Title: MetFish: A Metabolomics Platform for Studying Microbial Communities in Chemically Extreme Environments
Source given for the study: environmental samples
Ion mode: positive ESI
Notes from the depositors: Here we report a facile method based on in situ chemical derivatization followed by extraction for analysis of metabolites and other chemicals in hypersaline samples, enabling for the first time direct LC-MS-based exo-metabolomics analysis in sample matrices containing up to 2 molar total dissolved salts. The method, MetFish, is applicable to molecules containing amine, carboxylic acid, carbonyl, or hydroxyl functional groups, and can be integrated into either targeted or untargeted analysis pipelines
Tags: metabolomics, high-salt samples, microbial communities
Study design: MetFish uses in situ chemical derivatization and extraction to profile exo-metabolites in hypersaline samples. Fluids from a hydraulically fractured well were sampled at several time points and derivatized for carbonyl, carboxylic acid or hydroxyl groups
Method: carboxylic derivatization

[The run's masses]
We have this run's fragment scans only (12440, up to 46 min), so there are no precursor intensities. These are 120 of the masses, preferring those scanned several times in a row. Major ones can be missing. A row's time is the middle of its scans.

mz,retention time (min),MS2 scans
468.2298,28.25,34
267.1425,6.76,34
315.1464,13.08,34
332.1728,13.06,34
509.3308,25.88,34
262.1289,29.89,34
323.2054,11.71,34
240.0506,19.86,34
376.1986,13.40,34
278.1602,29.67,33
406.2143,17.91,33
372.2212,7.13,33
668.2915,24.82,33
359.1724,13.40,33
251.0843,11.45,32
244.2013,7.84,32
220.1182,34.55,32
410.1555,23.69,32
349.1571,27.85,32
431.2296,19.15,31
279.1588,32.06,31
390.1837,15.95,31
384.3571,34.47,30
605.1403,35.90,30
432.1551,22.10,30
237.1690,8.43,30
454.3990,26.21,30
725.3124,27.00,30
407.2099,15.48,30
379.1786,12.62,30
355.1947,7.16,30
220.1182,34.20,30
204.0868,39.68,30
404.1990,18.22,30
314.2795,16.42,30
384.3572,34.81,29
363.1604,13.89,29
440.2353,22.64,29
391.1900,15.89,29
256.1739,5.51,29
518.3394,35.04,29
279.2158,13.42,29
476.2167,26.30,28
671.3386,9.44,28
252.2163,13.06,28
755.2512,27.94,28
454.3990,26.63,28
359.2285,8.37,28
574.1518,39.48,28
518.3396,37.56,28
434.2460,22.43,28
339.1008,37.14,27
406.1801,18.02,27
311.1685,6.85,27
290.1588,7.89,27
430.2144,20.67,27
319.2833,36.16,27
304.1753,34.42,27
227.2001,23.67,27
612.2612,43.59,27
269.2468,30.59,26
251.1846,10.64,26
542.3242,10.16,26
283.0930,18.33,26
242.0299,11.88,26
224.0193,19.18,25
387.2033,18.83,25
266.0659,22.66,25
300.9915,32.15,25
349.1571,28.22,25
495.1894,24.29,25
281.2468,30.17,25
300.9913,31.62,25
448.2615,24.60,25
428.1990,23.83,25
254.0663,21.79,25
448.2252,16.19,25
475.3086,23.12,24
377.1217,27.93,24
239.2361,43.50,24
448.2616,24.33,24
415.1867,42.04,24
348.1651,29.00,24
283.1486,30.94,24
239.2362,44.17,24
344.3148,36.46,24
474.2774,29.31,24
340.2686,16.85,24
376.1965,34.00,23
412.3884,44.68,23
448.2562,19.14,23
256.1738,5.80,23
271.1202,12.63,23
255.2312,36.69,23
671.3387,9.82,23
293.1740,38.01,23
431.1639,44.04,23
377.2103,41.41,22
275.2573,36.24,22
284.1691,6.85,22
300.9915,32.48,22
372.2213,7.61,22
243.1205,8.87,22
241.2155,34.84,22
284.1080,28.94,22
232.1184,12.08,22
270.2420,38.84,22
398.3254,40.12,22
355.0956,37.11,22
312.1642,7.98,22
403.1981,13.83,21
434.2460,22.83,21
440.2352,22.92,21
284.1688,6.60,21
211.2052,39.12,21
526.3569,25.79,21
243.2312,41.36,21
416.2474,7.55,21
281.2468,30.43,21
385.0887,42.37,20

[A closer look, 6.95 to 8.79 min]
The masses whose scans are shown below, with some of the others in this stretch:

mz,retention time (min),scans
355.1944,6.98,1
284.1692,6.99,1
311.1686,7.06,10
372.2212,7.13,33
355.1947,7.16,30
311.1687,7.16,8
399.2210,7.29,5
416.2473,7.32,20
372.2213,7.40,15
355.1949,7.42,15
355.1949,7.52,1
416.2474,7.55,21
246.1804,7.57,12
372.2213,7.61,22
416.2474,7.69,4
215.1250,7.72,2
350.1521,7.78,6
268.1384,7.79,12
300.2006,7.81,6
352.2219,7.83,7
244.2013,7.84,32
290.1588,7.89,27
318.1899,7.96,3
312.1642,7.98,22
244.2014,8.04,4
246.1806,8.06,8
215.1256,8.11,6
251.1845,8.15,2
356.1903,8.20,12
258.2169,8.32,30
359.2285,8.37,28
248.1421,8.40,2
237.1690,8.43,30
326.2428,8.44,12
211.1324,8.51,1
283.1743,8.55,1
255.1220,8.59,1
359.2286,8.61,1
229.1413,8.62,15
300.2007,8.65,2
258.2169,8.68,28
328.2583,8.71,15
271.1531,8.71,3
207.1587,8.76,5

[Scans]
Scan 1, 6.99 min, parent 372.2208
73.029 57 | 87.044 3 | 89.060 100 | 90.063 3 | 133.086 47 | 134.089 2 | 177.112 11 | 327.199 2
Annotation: Likely formula C15H30O9 ([M+NH4]+, ion C15H34NO9+). Confidence 0.99.
Chance of each structure for C15H30O9 [M+NH4]+: 0.22 O=COCCOCCOCCOCCOCCOCCOCCO (in silico); 0.05 O=C(O)CCOCCOCCOCCOCCOCCOCCO; 0.73 not listed
Assigned peaks: 73.029 = C3H5O2+; 89.060 = C4H9O2+; 133.086 = C6H13O3+; 177.112 = C8H17O4+

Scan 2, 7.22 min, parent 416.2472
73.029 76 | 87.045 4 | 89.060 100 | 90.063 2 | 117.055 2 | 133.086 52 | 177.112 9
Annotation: Likely formula C17H34O10 ([M+NH4]+, ion C17H38NO10+). Confidence 0.90. Likely class: Carboxylic acids and derivatives.
Chance of each structure for C17H34O10 [M+NH4]+: 0.21 O=COCCOCCOCCOCCOCCOCCOCCOCCO (in silico); 0.79 not listed
Assigned peaks: 73.029 = C3H5O2+; 89.060 = C4H9O2+; 133.086 = C6H13O3+; 177.112 = C8H17O4+

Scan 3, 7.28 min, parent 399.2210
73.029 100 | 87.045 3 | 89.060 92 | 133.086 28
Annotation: Comes out with scan 2, and the two masses fit one molecule, C17H34O10, as [M+NH4]+ there and [M+H]+ here. That would make the ion C17H35O10+.
Chance of each structure for C17H34O10 [M+H]+: 0.17 O=COCCOCCOCCOCCOCCOCCOCCOCCO (in silico); 0.15 O=C(O)CCOCCOCCOCCOCCOCCOCCOCCO; 0.68 not listed
Assigned peaks: 73.029 = C3H5O2+; 89.060 = C4H9O2+; 133.086 = C6H13O3+

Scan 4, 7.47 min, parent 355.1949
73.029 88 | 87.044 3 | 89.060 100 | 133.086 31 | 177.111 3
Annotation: Likely formula C15H30O9 ([M+H]+, ion C15H31O9+). Confidence 0.98.
Chance of each structure for C15H30O9 [M+H]+: 0.22 O=COCCOCCOCCOCCOCCOCCOCCO (in silico); 0.78 not listed
Assigned peaks: 73.029 = C3H5O2+; 89.060 = C4H9O2+; 133.086 = C6H13O3+

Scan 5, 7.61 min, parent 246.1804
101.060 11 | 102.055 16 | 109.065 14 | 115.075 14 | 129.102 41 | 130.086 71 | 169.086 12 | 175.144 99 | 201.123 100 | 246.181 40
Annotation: Tentative composition C11H24N3O3+. Confidence 0.51.
Assigned peaks: 101.060 = C5H9O2+; 102.055 = C4H8NO2+; 109.065 = C7H9O+; 115.075 = C6H11O2+; 129.102 = C6H13N2O+; 130.086 = C6H12NO2+; 175.144 = C8H19N2O2+ (loss of C3H5NO); 201.123 = C9H17N2O3+ (loss of C2H7N); 246.181 = precursor

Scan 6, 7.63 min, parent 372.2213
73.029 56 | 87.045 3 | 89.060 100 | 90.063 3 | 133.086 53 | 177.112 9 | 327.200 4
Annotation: Likely formula C15H30O9 ([M+NH4]+, ion C15H34NO9+). Confidence 0.99.
Chance of each structure for C15H30O9 [M+NH4]+: 0.22 O=COCCOCCOCCOCCOCCOCCOCCO (in silico); 0.05 O=C(O)CCOCCOCCOCCOCCOCCOCCO; 0.73 not listed
Assigned peaks: 73.029 = C3H5O2+; 89.060 = C4H9O2+; 133.086 = C6H13O3+; 177.112 = C8H17O4+

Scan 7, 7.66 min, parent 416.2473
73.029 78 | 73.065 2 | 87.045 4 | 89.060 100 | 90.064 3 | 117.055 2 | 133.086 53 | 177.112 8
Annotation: Likely formula C17H34O10 ([M+NH4]+, ion C17H38NO10+). Confidence 0.90.
Chance of each structure for C17H34O10 [M+NH4]+: 0.21 O=COCCOCCOCCOCCOCCOCCOCCOCCO (in silico); 0.79 not listed
Assigned peaks: 73.029 = C3H5O2+; 87.045 = C4H7O2+; 89.060 = C4H9O2+; 133.086 = C6H13O3+; 177.112 = C8H17O4+

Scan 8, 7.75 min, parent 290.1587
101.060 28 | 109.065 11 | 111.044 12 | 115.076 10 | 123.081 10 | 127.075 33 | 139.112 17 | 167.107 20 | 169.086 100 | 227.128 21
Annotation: Composition C13H24NO6+; not identified further. Confidence 0.99.
Assigned peaks: 101.060 = C5H9O2+; 109.065 = C7H9O+; 111.044 = C6H7O2+; 115.076 = C6H11O2+; 123.081 = C8H11O+; 127.075 = C7H11O2+; 139.112 = C9H15O+; 167.107 = C10H15O2+; 169.086 = C9H13O3+; 227.128 = C12H19O4+ (loss of CH5NO2)

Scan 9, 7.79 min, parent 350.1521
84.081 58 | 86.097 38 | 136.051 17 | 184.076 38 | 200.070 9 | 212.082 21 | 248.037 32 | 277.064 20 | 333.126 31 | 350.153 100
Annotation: Best formula C17H23N3O3S as [M+H]+; not identified further.
Assigned peaks: 84.081 = C5H10N+; 86.097 = C5H12N+; 136.051 = C6H6N3O+; 200.070 = C12H10NO2+; 212.082 = C12H10N3O+; 248.037 = C12H10NO3S+; 277.064 = C13H13N2O3S+ (loss of C4H11N); 333.126 = C17H21N2O3S+ (loss of NH3); 350.153 = precursor

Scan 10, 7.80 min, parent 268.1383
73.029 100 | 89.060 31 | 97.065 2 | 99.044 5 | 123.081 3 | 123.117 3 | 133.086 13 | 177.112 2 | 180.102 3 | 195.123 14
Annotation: Likely formula C10H18O7 ([M+NH4]+, ion C10H22NO7+). Confidence 0.94.
Chance of each structure for C10H18O7 [M+NH4]+: 0.44 2-[2-[2-(2-formyloxyethoxy)ethoxy]ethoxy]ethyl formate, O=COCCOCCOCCOCCOC=O; 0.06 O=CC(=O)OCCOCCOCCOCCO (in silico); 0.50 not listed
Assigned peaks: 73.029 = C3H5O2+; 89.060 = C4H9O2+; 99.044 = C5H7O2+; 133.086 = C6H13O3+; 195.123 = C8H19O5+ (loss of C2H3NO2)

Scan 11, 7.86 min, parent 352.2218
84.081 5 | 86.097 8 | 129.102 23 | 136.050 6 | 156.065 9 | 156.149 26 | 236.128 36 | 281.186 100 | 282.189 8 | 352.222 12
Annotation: Formula C18H29N3O4 ([M+H]+), rings plus double bonds: 6. No structure assigned.
Assigned peaks: 84.081 = C5H10N+; 86.097 = C5H12N+; 129.102 = C6H13N2O+; 136.050 = C6H6N3O+; 156.065 = C7H10NO3+; 156.149 = C8H18N3+; 236.128 = C13H18NO3+; 281.186 = C15H25N2O3+ (loss of C3H5NO); 352.222 = precursor

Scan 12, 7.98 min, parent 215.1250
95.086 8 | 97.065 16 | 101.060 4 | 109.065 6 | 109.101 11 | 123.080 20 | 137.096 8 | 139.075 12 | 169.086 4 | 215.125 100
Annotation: Formula candidates: C9H20NaO4+, score 0.15.

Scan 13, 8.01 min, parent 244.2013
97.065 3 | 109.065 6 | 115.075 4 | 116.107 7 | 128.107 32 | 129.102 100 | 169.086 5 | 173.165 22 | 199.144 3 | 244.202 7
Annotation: Composition C12H26N3O2+; not identified further. Confidence 0.96.
Assigned peaks: 109.065 = C7H9O+; 116.107 = C6H14NO+; 128.107 = C7H14NO+; 129.102 = C6H13N2O+; 173.165 = C9H21N2O+ (loss of C3H5NO); 244.202 = precursor

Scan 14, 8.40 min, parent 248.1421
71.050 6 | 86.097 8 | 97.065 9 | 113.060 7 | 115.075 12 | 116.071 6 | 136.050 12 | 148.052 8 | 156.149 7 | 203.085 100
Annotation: Losses from the precursor: C2H7N to 203.085. Small ions: 156.149 C8H18N3+, 116.071 C5H10NO2+, 115.075 C6H11O2+, 113.060 C6H9O2+, 97.065 C6H9O+, 86.097 C5H12N+, 71.050 C4H7O+. Formula candidates: C10H22N3O2S+, score 0.35.

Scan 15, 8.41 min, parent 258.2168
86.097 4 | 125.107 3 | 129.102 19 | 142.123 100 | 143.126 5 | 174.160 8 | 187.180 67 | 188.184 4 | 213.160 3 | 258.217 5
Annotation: Composition C13H28N3O2+; not identified further. Confidence 0.95.
Assigned peaks: 129.102 = C6H13N2O+; 142.123 = C8H16NO+; 174.160 = C8H20N3O+ (loss of C5H8O); 187.180 = C10H23N2O+ (loss of C3H5NO); 258.217 = precursor

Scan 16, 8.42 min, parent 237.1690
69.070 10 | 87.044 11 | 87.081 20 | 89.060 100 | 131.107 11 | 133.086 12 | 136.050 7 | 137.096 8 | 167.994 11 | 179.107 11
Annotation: Tentatively 2-[2-[2-(2-propoxyethoxy)ethoxy]ethoxy]ethanol, CCCOCCOCCOCCOCCO (C11H24O5, [M+H]+). Confidence 0.66.
Chance of each structure for C11H24O5 [M+H]+: 0.66 2-[2-[2-(2-propoxyethoxy)ethoxy]ethoxy]ethanol, CCCOCCOCCOCCOCCO; 0.34 not listed
Assigned peaks: 69.070 = C5H9+; 87.044 = C4H7O2+; 87.081 = C5H11O+; 89.060 = C4H9O2+; 131.107 = C7H15O2+; 133.086 = C6H13O3+; 137.096 = C9H13O+

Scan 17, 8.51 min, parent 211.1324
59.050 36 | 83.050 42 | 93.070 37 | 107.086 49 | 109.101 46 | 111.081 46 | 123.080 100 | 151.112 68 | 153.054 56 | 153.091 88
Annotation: Composition C12H19O3+; not identified further. Confidence 1.00.
Assigned peaks: 59.050 = C3H7O+; 83.050 = C5H7O+; 93.070 = C7H9+; 107.086 = C8H11+; 109.101 = C8H13+; 111.081 = C7H11O+; 123.080 = C8H11O+ (loss of C4H8O2); 151.112 = C10H15O+ (loss of C2H4O2); 153.054 = C8H9O3+ (loss of C4H10); 153.091 = C9H13O2+ (loss of C3H6O)

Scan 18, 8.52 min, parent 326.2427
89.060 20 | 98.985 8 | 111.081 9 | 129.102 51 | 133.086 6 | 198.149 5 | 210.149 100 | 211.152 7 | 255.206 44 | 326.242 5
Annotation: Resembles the [M+H]+ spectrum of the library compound (CC=C(C)C(=O)NCCCNCCCCNC=O, m/z 256.2020); the precursor differs by +C4H6O. That gives C17H31N3O3 ([M+H]+). The link is tentative.
Assigned peaks: 129.102 = C6H13N2O+; 198.149 = C11H20NO2+; 210.149 = C12H20NO2+; 255.206 = C14H27N2O2+ (loss of C3H5NO); 326.242 = precursor

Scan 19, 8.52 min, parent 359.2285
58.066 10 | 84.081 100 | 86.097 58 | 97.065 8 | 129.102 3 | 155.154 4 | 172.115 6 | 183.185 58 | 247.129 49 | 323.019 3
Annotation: Tentative composition C16H31N4O5+. This spectrum alone may not be enough to confirm it. Confidence 0.55.
Assigned peaks: 58.066 = C3H8N+; 84.081 = C5H10N+; 86.097 = C5H12N+; 97.065 = C6H9O+; 183.185 = C11H23N2+; 247.129 = C10H19N2O5+

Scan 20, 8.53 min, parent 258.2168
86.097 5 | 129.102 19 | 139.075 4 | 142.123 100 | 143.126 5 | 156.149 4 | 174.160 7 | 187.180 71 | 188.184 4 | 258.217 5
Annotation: Composition C13H28N3O2+; not identified further. Confidence 0.95.
Assigned peaks: 86.097 = C5H12N+; 129.102 = C6H13N2O+; 139.075 = C8H11O2+; 142.123 = C8H16NO+; 156.149 = C8H18N3+; 174.160 = C8H20N3O+ (loss of C5H8O); 187.180 = C10H23N2O+ (loss of C3H5NO); 258.217 = precursor

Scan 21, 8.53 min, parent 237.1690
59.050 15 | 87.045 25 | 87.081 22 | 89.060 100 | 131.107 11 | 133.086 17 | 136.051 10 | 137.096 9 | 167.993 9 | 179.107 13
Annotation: Likely formula C11H24O5 ([M+H]+, ion C11H25O5+). Confidence 0.99.
Chance of each structure for C11H24O5 [M+H]+: 0.49 2-[2-[2-(2-propoxyethoxy)ethoxy]ethoxy]ethanol, CCCOCCOCCOCCOCCO; 0.03 2-[2-[2-(2-propan-2-yloxyethoxy)ethoxy]ethoxy]ethanol, CC(C)OCCOCCOCCOCCO; 0.48 not listed
Assigned peaks: 59.050 = C3H7O+; 87.045 = C4H7O2+; 87.081 = C5H11O+; 89.060 = C4H9O2+; 131.107 = C7H15O2+; 133.086 = C6H13O3+; 137.096 = C9H13O+

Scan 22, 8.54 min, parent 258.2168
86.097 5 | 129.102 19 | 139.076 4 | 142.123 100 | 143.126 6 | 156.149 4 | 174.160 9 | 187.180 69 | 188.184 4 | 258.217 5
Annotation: Composition C13H28N3O2+; not identified further. Confidence 0.95.
Assigned peaks: 86.097 = C5H12N+; 129.102 = C6H13N2O+; 139.076 = C8H11O2+; 142.123 = C8H16NO+; 156.149 = C8H18N3+; 174.160 = C8H20N3O+ (loss of C5H8O); 187.180 = C10H23N2O+ (loss of C3H5NO); 258.217 = precursor

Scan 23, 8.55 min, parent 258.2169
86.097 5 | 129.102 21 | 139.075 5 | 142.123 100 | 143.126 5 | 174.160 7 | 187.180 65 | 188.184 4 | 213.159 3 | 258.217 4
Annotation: Composition C13H28N3O2+; not identified further. Confidence 0.95.
Assigned peaks: 86.097 = C5H12N+; 129.102 = C6H13N2O+; 139.075 = C8H11O2+; 142.123 = C8H16NO+; 174.160 = C8H20N3O+ (loss of C5H8O); 187.180 = C10H23N2O+ (loss of C3H5NO); 258.217 = precursor

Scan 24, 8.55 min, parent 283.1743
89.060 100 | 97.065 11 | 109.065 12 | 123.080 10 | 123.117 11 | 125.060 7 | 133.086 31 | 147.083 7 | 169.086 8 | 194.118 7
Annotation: [M+H]+ of C12H26O7, probably Hexaethylene glycol, OCCOCCOCCOCCOCCOCCO. Confidence 0.79.
Chance of each structure for C12H26O7 [M+H]+: 0.79 Hexaethylene glycol, OCCOCCOCCOCCOCCOCCO; 0.21 not listed
Assigned peaks: 89.060 = C4H9O2+; 97.065 = C6H9O+; 109.065 = C7H9O+; 123.080 = C8H11O+; 123.117 = C9H15+; 125.060 = C7H9O2+; 133.086 = C6H13O3+; 169.086 = C9H13O3+

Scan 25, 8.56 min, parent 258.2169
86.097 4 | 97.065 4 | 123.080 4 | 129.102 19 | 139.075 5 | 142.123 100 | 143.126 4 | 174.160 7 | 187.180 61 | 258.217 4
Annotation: Composition C13H28N3O2+; not identified further. Confidence 0.95.
Assigned peaks: 86.097 = C5H12N+; 123.080 = C8H11O+; 129.102 = C6H13N2O+; 139.075 = C8H11O2+; 142.123 = C8H16NO+; 174.160 = C8H20N3O+ (loss of C5H8O); 187.180 = C10H23N2O+ (loss of C3H5NO); 258.217 = precursor

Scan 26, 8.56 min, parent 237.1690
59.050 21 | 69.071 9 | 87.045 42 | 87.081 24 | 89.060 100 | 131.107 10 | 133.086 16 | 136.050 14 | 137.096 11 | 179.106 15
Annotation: Likely formula C11H24O5 ([M+H]+, ion C11H25O5+). Confidence 0.99.
Chance of each structure for C11H24O5 [M+H]+: 0.49 2-[2-[2-(2-propoxyethoxy)ethoxy]ethoxy]ethanol, CCCOCCOCCOCCOCCO; 0.03 2-[2-[2-(2-propan-2-yloxyethoxy)ethoxy]ethoxy]ethanol, CC(C)OCCOCCOCCOCCO; 0.48 not listed
Assigned peaks: 59.050 = C3H7O+; 69.071 = C5H9+; 87.045 = C4H7O2+; 87.081 = C5H11O+; 89.060 = C4H9O2+; 131.107 = C7H15O2+; 133.086 = C6H13O3+; 137.096 = C9H13O+

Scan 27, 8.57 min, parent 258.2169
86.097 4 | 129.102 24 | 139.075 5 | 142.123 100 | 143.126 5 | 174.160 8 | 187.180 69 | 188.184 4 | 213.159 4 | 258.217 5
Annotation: Composition C13H28N3O2+; not identified further. Confidence 0.95.
Assigned peaks: 86.097 = C5H12N+; 129.102 = C6H13N2O+; 139.075 = C8H11O2+; 142.123 = C8H16NO+; 174.160 = C8H20N3O+ (loss of C5H8O); 187.180 = C10H23N2O+ (loss of C3H5NO); 258.217 = precursor

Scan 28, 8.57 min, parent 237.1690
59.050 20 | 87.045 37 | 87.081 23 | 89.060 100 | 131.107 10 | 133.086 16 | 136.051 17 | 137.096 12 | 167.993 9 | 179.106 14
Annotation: Likely formula C11H24O5 ([M+H]+, ion C11H25O5+). Confidence 0.99.
Chance of each structure for C11H24O5 [M+H]+: 0.49 2-[2-[2-(2-propoxyethoxy)ethoxy]ethoxy]ethanol, CCCOCCOCCOCCOCCO; 0.03 2-[2-[2-(2-propan-2-yloxyethoxy)ethoxy]ethoxy]ethanol, CC(C)OCCOCCOCCOCCO; 0.48 not listed
Assigned peaks: 59.050 = C3H7O+; 87.045 = C4H7O2+; 87.081 = C5H11O+; 89.060 = C4H9O2+; 131.107 = C7H15O2+; 133.086 = C6H13O3+; 137.096 = C9H13O+

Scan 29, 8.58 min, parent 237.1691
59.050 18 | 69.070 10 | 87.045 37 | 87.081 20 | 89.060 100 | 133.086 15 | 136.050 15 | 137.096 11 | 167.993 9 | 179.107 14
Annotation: Likely formula C11H24O5 ([M+H]+, ion C11H25O5+). Confidence 0.99.
Chance of each structure for C11H24O5 [M+H]+: 0.49 2-[2-[2-(2-propoxyethoxy)ethoxy]ethoxy]ethanol, CCCOCCOCCOCCOCCO; 0.03 2-[2-[2-(2-propan-2-yloxyethoxy)ethoxy]ethoxy]ethanol, CC(C)OCCOCCOCCOCCO; 0.48 not listed
Assigned peaks: 59.050 = C3H7O+; 69.070 = C5H9+; 87.045 = C4H7O2+; 87.081 = C5H11O+; 89.060 = C4H9O2+; 133.086 = C6H13O3+; 137.096 = C9H13O+

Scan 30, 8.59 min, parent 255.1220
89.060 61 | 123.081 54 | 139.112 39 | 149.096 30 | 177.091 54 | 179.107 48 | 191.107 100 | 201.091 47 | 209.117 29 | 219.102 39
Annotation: Likely formula C13H18O5 ([M+H]+, ion C13H19O5+). Confidence 0.80.
Chance of each structure for C13H18O5 [M+H]+: 0.18 CC12CCC3CCCC4CC(=O)OC(O1)C34OO2; 0.03 CC(=O)C(CC(=O)O)C1=C(O)CC(C)(C)CC1=O; 0.79 not listed
Assigned peaks: 89.060 = C4H9O2+; 123.081 = C8H11O+; 139.112 = C9H15O+; 149.096 = C10H13O+; 177.091 = C11H13O2+ (loss of C2H6O3); 179.107 = C11H15O2+ (loss of C2H4O3); 191.107 = C12H15O2+ (loss of CH2O2 + H2O); 201.091 = C13H13O2+ (loss of 3 H2O); 209.117 = C12H17O3+ (loss of CH2O2); 219.102 = C13H15O3+ (loss of 2 H2O)

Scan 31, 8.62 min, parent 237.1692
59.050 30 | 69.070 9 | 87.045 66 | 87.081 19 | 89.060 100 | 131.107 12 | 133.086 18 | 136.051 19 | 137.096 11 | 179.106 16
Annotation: Likely formula C11H24O5 ([M+H]+, ion C11H25O5+). Confidence 0.99.
Chance of each structure for C11H24O5 [M+H]+: 0.49 2-[2-[2-(2-propoxyethoxy)ethoxy]ethoxy]ethanol, CCCOCCOCCOCCOCCO; 0.03 2-[2-[2-(2-propan-2-yloxyethoxy)ethoxy]ethoxy]ethanol, CC(C)OCCOCCOCCOCCO; 0.48 not listed
Assigned peaks: 59.050 = C3H7O+; 69.070 = C5H9+; 87.045 = C4H7O2+; 87.081 = C5H11O+; 89.060 = C4H9O2+; 131.107 = C7H15O2+; 133.086 = C6H13O3+; 137.096 = C9H13O+

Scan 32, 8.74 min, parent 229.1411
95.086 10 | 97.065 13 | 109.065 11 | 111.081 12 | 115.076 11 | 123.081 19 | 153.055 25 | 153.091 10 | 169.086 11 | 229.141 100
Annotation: No confident match or formula.

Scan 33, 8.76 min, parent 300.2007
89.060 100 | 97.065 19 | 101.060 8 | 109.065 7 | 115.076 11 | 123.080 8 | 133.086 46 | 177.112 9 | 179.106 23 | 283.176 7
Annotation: Tentatively Hexaethylene glycol, OCCOCCOCCOCCOCCOCCO (C12H26O7, [M+NH4]+). Confidence 0.58.
Chance of each structure for C12H26O7 [M+NH4]+: 0.58 Hexaethylene glycol, OCCOCCOCCOCCOCCOCCO; 0.42 not listed
Assigned peaks: 89.060 = C4H9O2+; 97.065 = C6H9O+; 101.060 = C5H9O2+; 109.065 = C7H9O+; 115.076 = C6H11O2+; 123.080 = C8H11O+; 133.086 = C6H13O3+; 283.176 = C12H27O7+ (loss of NH3)

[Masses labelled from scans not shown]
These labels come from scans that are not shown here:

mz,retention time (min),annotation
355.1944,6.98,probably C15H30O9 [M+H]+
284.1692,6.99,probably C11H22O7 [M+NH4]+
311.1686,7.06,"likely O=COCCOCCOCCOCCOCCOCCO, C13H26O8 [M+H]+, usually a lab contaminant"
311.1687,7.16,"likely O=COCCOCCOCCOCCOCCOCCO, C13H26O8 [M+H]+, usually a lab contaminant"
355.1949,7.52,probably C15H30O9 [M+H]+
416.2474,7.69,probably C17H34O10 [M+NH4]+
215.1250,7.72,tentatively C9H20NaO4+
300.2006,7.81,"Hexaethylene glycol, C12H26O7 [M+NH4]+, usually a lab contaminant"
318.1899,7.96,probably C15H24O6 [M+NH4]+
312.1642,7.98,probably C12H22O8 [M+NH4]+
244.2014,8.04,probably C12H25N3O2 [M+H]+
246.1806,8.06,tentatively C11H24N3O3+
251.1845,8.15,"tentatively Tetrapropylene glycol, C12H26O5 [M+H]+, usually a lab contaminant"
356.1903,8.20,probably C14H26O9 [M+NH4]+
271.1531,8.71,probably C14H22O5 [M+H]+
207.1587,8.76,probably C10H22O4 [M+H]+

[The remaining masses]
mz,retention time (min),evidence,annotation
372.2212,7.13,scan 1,probably C15H30O9 [M+NH4]+
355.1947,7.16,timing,probably [M+H]+ of the molecule that gives 372.2212 (C15H30O9)
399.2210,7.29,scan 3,probably C17H34O10 [M+H]+
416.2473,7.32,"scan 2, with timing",probably [M+NH4]+ of the molecule that gives 399.2210 (C17H34O10)
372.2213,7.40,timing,probably [M+NH4]+ of the molecule that gives 355.1949 (C15H30O9)
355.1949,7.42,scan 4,probably C15H30O9 [M+H]+
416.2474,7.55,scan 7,probably C17H34O10 [M+NH4]+
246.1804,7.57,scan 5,tentatively C11H24N3O3+
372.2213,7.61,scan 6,probably C15H30O9 [M+NH4]+
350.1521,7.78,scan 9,probably C17H23N3O3S [M+H]+
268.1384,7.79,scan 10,probably C10H18O7 [M+NH4]+
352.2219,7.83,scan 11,probably C18H29N3O4 [M+H]+
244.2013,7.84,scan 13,C12H26N3O2+
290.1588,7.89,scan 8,C13H24NO6+
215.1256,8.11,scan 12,unknown
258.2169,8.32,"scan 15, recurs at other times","C13H28N3O2+ (perhaps background, or a peak's tail)"
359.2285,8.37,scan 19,tentatively C16H31N4O5+
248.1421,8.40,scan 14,unknown
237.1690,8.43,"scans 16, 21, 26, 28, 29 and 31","tentatively 2-[2-[2-(2-propoxyethoxy)ethoxy]ethoxy]ethanol, C11H24O5 [M+H]+, usually a lab contaminant"
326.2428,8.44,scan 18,probably C17H31N3O3 [M+H]+
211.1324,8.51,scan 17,C12H19O3+
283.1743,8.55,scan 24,"likely Hexaethylene glycol, C12H26O7 [M+H]+, usually a lab contaminant"
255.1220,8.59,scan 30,probably C13H18O5 [M+H]+
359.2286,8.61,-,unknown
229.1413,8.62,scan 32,unknown
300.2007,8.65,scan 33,"tentatively Hexaethylene glycol, C12H26O7 [M+NH4]+, usually a lab contaminant"
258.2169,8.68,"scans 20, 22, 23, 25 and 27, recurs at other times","C13H28N3O2+ (perhaps background, or a peak's tail)"
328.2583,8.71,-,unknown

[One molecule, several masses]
- At 7.13 min, 2 masses probably come from one molecule, C15H30O9: 372.2212 [M+NH4]+ and 355.1947 [M+H]+.
- At 7.29 min, 2 masses probably come from one molecule, C17H34O10: 399.2210 [M+H]+ and 416.2473 [M+NH4]+.
- At 7.42 min, 2 masses probably come from one molecule, C15H30O9: 355.1949 [M+H]+ and 372.2213 [M+NH4]+.